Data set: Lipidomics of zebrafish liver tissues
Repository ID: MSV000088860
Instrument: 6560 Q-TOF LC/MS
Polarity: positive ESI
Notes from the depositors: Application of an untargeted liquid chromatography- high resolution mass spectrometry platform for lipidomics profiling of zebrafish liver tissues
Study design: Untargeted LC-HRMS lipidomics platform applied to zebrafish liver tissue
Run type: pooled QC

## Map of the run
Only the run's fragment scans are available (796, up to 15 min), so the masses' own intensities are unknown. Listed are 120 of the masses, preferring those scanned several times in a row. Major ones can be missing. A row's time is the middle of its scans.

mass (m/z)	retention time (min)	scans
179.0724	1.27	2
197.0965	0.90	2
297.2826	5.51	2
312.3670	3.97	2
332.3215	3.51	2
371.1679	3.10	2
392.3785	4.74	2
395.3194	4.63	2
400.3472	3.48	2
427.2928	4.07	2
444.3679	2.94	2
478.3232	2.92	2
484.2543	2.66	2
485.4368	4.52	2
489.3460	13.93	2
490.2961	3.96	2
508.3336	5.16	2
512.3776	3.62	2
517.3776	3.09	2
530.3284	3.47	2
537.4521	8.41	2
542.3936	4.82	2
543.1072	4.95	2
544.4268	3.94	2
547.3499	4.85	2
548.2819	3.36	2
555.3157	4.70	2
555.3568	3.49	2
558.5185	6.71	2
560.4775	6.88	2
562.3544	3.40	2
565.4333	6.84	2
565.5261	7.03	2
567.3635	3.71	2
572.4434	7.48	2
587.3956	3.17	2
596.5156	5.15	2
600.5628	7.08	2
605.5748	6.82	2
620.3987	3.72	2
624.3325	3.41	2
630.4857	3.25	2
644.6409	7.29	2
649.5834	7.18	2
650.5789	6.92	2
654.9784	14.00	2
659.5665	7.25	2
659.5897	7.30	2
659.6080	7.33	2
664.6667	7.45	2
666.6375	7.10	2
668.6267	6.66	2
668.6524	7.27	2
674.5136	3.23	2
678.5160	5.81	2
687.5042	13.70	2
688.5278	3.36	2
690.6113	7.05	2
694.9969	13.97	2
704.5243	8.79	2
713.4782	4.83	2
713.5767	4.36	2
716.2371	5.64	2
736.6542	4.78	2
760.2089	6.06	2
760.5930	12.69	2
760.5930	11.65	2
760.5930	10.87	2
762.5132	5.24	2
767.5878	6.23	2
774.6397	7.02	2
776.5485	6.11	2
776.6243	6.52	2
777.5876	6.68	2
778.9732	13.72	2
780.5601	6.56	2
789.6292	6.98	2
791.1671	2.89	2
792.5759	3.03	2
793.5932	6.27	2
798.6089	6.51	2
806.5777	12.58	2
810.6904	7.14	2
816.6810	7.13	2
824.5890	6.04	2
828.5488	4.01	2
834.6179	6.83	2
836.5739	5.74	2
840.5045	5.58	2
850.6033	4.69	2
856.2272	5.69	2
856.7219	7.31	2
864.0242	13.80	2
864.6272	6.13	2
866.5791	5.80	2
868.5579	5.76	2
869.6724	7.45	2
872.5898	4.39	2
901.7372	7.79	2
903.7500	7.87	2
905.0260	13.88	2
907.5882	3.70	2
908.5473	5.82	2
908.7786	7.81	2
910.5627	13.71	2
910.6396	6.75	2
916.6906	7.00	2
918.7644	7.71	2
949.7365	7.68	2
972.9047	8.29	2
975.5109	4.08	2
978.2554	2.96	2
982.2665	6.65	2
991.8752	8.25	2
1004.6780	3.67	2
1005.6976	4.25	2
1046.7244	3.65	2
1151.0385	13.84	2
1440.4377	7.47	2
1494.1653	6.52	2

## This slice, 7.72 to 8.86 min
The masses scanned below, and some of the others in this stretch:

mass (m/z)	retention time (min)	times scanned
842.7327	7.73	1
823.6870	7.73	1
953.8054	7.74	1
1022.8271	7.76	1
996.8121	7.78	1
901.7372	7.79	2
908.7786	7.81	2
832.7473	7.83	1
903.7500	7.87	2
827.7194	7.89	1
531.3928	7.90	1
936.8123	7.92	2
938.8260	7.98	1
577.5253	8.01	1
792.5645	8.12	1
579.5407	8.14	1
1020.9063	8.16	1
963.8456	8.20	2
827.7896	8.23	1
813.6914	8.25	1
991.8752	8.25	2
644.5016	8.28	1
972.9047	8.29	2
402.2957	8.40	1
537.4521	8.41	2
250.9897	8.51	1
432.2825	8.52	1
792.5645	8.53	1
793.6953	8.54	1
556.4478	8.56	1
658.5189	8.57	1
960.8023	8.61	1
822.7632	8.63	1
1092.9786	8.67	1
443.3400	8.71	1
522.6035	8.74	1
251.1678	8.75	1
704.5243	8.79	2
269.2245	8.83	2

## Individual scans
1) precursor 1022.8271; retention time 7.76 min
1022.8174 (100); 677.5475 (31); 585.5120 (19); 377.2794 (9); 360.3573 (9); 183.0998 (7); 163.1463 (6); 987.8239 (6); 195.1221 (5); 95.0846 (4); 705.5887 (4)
Ion formula probably C67H108NO6+. (p = 0.74).
Peak formulas, by exact mass: m/z 95.0846 C7H11+; m/z 195.1221 C8H19O5+; m/z 677.5475 C45H73O4+; m/z 705.5887 C43H79NO6+•; m/z 1022.8174 C67H108NO6+ precursor

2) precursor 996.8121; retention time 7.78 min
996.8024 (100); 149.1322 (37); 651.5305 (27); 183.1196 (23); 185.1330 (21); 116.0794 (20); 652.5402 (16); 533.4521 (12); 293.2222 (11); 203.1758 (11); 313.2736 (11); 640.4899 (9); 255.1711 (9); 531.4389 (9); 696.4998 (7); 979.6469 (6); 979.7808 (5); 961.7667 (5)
Composition C65H106NO6+; not identified further. (p = 1.00). Likely class: Glycerolipids.
Peak formulas, by exact mass: m/z 149.1322 C11H17+; m/z 185.1330 C14H17+; m/z 313.2736 C19H37O3+; m/z 640.4899 C40H66NO5+; m/z 651.5305 C43H71O4+; m/z 696.4998 C46H66NO4+; m/z 961.7667 C65H101O5+; m/z 996.8024 C65H106NO6+ precursor

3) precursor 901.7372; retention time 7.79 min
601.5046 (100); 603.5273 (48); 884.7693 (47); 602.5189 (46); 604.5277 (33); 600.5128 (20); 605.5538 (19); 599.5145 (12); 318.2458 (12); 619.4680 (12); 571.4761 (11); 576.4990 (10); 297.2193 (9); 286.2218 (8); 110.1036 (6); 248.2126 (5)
Ion formula probably C57H98NaO6+. Another ion of the same compound would help confirm this.

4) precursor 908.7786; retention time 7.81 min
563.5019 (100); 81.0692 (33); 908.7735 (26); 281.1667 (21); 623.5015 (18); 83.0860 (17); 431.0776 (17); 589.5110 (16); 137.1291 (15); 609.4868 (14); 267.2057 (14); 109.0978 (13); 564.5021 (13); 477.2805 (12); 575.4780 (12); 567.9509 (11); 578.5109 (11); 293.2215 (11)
Likely formula C58H98O6 ([M+NH4]+, ion C58H102NO6+). (p = 0.98). Likely class: Glycerolipids.
Peak formulas, by exact mass: m/z 81.0692 C6H9+; m/z 83.0860 C6H11+; m/z 563.5019 C36H67O4+; m/z 575.4780 C40H63O2+; m/z 578.5109 C36H68NO4+; m/z 609.4868 C40H65O4+; m/z 623.5015 C41H67O4+; m/z 908.7735 C58H102NO6+ precursor

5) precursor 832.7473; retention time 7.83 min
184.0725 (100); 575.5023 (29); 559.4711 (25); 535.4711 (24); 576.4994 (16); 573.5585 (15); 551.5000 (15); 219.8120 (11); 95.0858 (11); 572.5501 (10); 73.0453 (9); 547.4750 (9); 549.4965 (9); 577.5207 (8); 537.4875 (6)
Lipid: TG 49:3 (C52H94O6, [M+NH4]+).
Peak formulas, by exact mass: m/z 95.0858 C7H11+; m/z 535.4711 C34H63O4+; m/z 537.4875 C34H65O4+; m/z 547.4750 C35H63O4+; m/z 551.5000 C35H67O4+; m/z 559.4711 C36H63O4+; m/z 572.5501 C39H72O2+•; m/z 573.5585 C39H73O2+; m/z 575.5023 C37H67O4+; m/z 576.4994 C36H66NO4+; m/z 577.5207 C37H69O4+

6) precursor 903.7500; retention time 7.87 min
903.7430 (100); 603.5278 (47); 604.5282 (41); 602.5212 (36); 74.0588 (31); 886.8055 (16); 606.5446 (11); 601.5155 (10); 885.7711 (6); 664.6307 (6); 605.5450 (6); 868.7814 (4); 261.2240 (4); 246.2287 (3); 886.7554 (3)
Ion formula probably C57H100NaO6+. This spectrum alone may not be enough to confirm it.

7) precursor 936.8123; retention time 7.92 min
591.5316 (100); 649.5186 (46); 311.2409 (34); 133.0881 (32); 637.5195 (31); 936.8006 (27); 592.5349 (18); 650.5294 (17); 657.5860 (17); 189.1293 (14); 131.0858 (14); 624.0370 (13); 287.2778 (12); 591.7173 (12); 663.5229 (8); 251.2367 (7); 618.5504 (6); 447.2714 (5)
Composition C60H106NO6+; not identified further. (p = 1.00). Likely class: Glycerolipids.
Peak formulas, by exact mass: m/z 131.0858 C10H11+; m/z 251.2367 C17H31O+; m/z 447.2714 C26H39O6+; m/z 591.5316 C38H71O4+; m/z 637.5195 C42H69O4+; m/z 649.5186 C43H69O4+; m/z 650.5294 C43H70O4+•; m/z 936.8006 C60H106NO6+ precursor

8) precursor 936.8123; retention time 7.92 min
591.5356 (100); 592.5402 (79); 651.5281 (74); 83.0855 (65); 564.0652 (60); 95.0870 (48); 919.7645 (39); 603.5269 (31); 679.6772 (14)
Likely formula C60H102O6 ([M+NH4]+, ion C60H106NO6+). (p = 0.82). Likely class: Glycerolipids.
Peak formulas, by exact mass: m/z 83.0855 C6H11+; m/z 591.5356 C38H71O4+; m/z 679.6772 C48H87O+

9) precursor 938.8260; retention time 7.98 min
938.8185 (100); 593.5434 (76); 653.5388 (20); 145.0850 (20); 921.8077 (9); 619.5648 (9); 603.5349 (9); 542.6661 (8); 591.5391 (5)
Composition C60H108NO6+; not identified further.

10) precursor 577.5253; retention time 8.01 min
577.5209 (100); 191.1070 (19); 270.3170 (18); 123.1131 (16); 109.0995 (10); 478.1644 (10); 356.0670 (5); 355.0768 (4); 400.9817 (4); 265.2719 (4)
Ion formula probably C37H69O4+.

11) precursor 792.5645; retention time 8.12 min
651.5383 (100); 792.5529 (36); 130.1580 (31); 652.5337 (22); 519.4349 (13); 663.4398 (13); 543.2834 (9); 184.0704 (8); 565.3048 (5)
Ion formula probably C45H79NO8P+. (p = 0.74). Likely class: Glycerophospholipids.
Peak formulas, by exact mass: m/z 130.1580 C8H20N+; m/z 651.5383 C43H71O4+; m/z 663.4398 C38H64O7P+; m/z 792.5529 C45H79NO8P+ precursor

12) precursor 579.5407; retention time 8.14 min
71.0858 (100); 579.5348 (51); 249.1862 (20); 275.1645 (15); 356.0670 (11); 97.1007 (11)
Ion formula probably C37H71O4+. (p = 0.56).
Structure candidates for C37H70O4 [M+H]+, most likely first: dihexadecyl 2-methylidenebutanedioate, C=C(CC(=O)OCCCCCCCCCCCCCCCC)C(=O)OCCCCCCCCCCCCCCCC 0.12; something else 0.88
Peak formulas, by exact mass: m/z 71.0858 C5H11+; m/z 97.1007 C7H13+; m/z 249.1862 C16H25O2+; m/z 579.5348 C37H71O4+ precursor

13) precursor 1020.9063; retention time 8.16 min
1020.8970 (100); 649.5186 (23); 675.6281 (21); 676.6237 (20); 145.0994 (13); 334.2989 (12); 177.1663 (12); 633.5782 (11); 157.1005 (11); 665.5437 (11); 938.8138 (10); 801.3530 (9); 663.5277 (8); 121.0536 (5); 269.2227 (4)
Composition C66H118NO6+; not identified further. This scan alone may not settle the call. (p = 0.95).
Peak formulas, by exact mass: m/z 157.1005 C12H13+; m/z 633.5782 C41H77O4+; m/z 649.5186 C43H69O4+; m/z 675.6281 C44H83O4+; m/z 676.6237 C43H82NO4+; m/z 938.8138 C60H108NO6+; m/z 1020.8970 C66H118NO6+ precursor

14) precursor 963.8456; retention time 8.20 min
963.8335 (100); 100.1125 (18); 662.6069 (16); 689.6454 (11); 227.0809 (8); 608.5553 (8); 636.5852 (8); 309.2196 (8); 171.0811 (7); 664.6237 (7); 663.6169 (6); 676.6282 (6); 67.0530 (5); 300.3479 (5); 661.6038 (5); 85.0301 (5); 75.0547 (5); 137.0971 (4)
Ion formula probably C63H111O6+.

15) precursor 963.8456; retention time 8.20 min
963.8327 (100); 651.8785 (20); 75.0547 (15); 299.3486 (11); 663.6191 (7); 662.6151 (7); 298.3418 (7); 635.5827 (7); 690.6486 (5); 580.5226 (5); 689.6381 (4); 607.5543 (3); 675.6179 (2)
Composition C61H112NaO6+; not identified further. Another ion of the same compound would help confirm this.

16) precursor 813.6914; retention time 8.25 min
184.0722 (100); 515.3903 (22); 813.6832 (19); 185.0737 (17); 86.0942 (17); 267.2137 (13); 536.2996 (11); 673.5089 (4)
SM 42:2;O2, C47H93N2O6P, [M+H]+; sphingomyelin by its class-specific fragments.
Peak formulas, by exact mass: m/z 184.0722 C5H15NO4P+; m/z 813.6832 C47H94N2O6P+ precursor

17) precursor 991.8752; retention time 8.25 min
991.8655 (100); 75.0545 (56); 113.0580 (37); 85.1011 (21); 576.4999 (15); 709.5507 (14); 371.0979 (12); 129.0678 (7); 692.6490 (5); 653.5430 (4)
Ion formula probably C65H115O6+. Much of the strong signal is not assigned to this ion.

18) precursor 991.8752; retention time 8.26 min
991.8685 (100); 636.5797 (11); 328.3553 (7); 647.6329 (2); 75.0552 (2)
Ion formula probably C63H116NaO6+.

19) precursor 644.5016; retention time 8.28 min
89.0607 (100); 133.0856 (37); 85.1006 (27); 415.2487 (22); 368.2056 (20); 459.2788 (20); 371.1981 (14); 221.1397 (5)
Likely formula C32H66O11 ([M+NH4]+, ion C32H70NO11+). (p = 0.85). Likely class: Organooxygen compounds.
Structure candidates for C32H66O11 [M+NH4]+, most likely first: CCCCCCCCCCCCOCCOCCOCCOCCOCCOCCOCCOCCOCCOCCO 0.20; CC(C)CC(C)CC(CC(C)C)OCCOCCOCCOCCOCCOCCOCCOCCOCCOCCO 0.06; CCCCCCCCCCC(C)OCCOCCOCCOCCOCCOCCOCCOCCOCCOCCO (in silico) 0.04; something else 0.70
Peak formulas, by exact mass: m/z 85.1006 C6H13+; m/z 89.0607 C4H9O2+; m/z 133.0856 C6H13O3+; m/z 459.2788 C20H43O11+

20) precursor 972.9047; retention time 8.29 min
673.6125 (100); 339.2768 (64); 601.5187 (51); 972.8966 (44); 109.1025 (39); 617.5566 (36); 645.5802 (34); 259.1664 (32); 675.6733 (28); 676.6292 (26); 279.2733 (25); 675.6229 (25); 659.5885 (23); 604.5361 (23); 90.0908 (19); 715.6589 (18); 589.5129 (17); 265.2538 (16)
Composition C62H118NO6+; not identified further. This scan alone may not settle the call. (p = 0.98).
Peak formulas, by exact mass: m/z 265.2538 C18H33O+; m/z 601.5187 C39H69O4+; m/z 645.5802 C42H77O4+; m/z 673.6125 C44H81O4+; m/z 715.6589 C47H87O4+; m/z 972.8966 C62H118NO6+ precursor

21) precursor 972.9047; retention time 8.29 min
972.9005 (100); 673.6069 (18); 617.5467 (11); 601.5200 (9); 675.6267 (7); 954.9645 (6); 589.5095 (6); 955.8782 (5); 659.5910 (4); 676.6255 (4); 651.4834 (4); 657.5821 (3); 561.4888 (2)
Composition C62H118NO6+; not identified further. (p = 1.00).
Peak formulas, by exact mass: m/z 561.4888 C36H65O4+; m/z 589.5095 C37H67NO4+•; m/z 601.5200 C39H69O4+; m/z 617.5467 C40H73O4+; m/z 657.5821 C43H77O4+; m/z 675.6267 C44H83O4+; m/z 676.6255 C43H82NO4+; m/z 972.9005 C62H118NO6+ precursor

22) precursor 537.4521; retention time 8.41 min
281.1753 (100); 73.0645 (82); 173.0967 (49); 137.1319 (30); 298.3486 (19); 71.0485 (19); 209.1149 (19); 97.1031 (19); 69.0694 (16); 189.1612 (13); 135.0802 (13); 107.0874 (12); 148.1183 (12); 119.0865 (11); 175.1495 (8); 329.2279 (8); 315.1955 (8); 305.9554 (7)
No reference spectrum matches. Formula: undetermined. Low-mass fragments fit 137.1319 C10H17+, 119.0865 C9H11+, 69.0694 C5H9+.

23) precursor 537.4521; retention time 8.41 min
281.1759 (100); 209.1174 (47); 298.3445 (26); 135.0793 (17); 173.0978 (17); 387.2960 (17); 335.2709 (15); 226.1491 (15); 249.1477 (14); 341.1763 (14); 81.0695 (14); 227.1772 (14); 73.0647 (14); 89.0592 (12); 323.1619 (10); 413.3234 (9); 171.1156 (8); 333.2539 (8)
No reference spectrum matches. Formula: undetermined. Low-mass fragments fit 89.0592 C4H9O2+, 81.0695 C6H9+.

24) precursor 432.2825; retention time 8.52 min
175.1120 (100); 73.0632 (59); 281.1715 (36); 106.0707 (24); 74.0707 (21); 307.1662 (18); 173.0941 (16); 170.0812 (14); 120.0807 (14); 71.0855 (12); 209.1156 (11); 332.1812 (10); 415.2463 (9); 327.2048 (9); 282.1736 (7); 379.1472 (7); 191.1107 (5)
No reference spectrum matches. Formula: undetermined. Low-mass fragments fit 120.0807 C8H10N+, 74.0707 C2H8N3+, 71.0855 C5H11+.

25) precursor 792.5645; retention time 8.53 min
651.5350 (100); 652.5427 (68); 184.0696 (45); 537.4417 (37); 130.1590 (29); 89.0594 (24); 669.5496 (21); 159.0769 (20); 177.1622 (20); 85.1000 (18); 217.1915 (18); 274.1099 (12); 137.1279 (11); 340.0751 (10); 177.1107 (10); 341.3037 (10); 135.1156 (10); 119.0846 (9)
PE 40:6, C45H78NO8P, [M+H]+; phosphatidylethanolamine by its class-specific fragments.
Peak formulas, by exact mass: m/z 85.1000 C6H13+; m/z 119.0846 C9H11+; m/z 130.1590 C8H20N+; m/z 341.3037 C21H41O3+; m/z 537.4417 C33H62O3P+; m/z 651.5350 C43H71O4+; m/z 652.5427 C39H75NO4P+

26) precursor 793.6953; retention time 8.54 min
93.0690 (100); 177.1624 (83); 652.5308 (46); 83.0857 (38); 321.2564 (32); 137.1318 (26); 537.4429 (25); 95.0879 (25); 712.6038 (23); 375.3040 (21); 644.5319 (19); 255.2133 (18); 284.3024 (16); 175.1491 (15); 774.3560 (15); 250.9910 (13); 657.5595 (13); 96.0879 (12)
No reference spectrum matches. Formula: undetermined. Low-mass fragments fit 137.1318 C10H17+, 83.0857 C6H11+.

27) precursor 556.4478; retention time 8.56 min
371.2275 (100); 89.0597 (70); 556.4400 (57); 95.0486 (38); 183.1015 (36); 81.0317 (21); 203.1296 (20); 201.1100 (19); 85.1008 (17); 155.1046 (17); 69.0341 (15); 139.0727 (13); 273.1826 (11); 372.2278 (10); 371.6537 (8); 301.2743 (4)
Ion formula probably C28H62NO9+. (p = 0.64).
Structure candidates for C28H58O9 [M+NH4]+, most likely first: Octaethylene glycol monododecyl ether, CCCCCCCCCCCCOCCOCCOCCOCCOCCOCCOCCOCCO 0.38; something else 0.62
Peak formulas, by exact mass: m/z 69.0341 C4H5O+; m/z 85.1008 C6H13+; m/z 89.0597 C4H9O2+; m/z 95.0486 C6H7O+; m/z 183.1015 C10H15O3+; m/z 203.1296 C13H17NO+•; m/z 301.2743 C18H37O3+; m/z 371.2275 C16H35O9+; m/z 556.4400 C28H62NO9+ precursor

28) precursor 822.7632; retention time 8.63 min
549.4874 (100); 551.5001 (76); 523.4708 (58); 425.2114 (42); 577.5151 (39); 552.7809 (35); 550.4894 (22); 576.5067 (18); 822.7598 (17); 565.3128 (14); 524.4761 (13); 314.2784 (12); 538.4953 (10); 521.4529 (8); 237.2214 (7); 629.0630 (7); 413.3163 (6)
Level 3: TG 48:1 | C51H96O6 | [M+NH4]+.
Peak formulas, by exact mass: m/z 237.2214 C16H29O+; m/z 521.4529 C33H61O4+; m/z 523.4708 C33H63O4+; m/z 549.4874 C35H65O4+; m/z 551.5001 C35H67O4+; m/z 576.5067 C37H68O4+•; m/z 577.5151 C37H69O4+; m/z 822.7598 C51H100NO6+ precursor

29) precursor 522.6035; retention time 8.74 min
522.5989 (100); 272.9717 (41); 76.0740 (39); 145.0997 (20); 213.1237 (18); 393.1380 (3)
Ion formula probably C36H76N+.

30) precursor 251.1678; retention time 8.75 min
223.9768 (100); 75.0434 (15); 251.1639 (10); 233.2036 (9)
Ion formula probably C15H23O3+. May be an in-source fragment. Much of the strong signal is not assigned to this ion.

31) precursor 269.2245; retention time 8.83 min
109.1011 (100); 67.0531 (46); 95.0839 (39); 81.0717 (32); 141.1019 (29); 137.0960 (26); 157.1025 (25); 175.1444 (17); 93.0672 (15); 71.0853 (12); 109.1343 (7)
Ion formula probably C15H29N2O2+. (p = 0.52).
Peak formulas, by exact mass: m/z 67.0531 C5H7+; m/z 71.0853 C5H11+; m/z 109.1011 C8H13+; m/z 137.0960 C9H13O+; m/z 141.1019 C7H13N2O+; m/z 175.1444 C8H19N2O2+

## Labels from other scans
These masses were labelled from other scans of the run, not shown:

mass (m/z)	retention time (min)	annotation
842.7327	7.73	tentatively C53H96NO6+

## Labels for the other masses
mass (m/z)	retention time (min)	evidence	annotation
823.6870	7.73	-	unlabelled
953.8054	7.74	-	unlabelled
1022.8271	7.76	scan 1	tentatively C67H108NO6+
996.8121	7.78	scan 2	C65H106NO6+
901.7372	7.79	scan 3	tentatively C57H98NaO6+
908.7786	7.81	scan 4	probably C58H98O6 [M+NH4]+
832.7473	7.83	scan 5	TG 49:3, C52H94O6 [M+NH4]+
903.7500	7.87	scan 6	tentatively C57H100NaO6+
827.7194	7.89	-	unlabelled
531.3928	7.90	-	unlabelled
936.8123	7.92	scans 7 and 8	probably C60H102O6 [M+NH4]+
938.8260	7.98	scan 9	probably C60H108NO6+
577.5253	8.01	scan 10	tentatively C37H69O4+
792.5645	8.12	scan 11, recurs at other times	tentatively C45H79NO8P+ (perhaps background, or a peak's tail)
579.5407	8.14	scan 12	tentatively C37H71O4+
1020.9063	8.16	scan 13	probably C66H118NO6+
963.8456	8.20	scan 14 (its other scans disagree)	tentatively C63H111O6+
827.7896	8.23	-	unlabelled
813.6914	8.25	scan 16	SM 42:2;O2, C47H93N2O6P [M+H]+
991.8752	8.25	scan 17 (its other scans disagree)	tentatively C65H115O6+ (the spectrum may be mixed)
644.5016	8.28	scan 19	probably C32H66O11 [M+NH4]+
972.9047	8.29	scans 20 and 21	probably C62H118NO6+
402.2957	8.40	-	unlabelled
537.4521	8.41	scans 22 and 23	unlabelled
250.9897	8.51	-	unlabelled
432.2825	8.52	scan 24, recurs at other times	unlabelled (perhaps background, or a peak's tail)
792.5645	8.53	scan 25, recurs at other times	PE 40:6, C45H78NO8P [M+H]+ (perhaps background, or a peak's tail)
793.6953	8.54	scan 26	unlabelled
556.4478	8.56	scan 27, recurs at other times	tentatively C28H62NO9+ (perhaps background, or a peak's tail)
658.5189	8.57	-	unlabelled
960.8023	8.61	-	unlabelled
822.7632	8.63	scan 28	TG 48:1, C51H96O6 [M+NH4]+
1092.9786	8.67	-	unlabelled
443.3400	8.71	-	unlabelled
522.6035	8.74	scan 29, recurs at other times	tentatively C36H76N+ (perhaps background, or a peak's tail)
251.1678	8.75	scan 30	tentatively C15H23O3+ (the spectrum may be mixed)
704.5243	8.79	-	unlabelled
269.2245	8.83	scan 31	tentatively C15H29N2O2+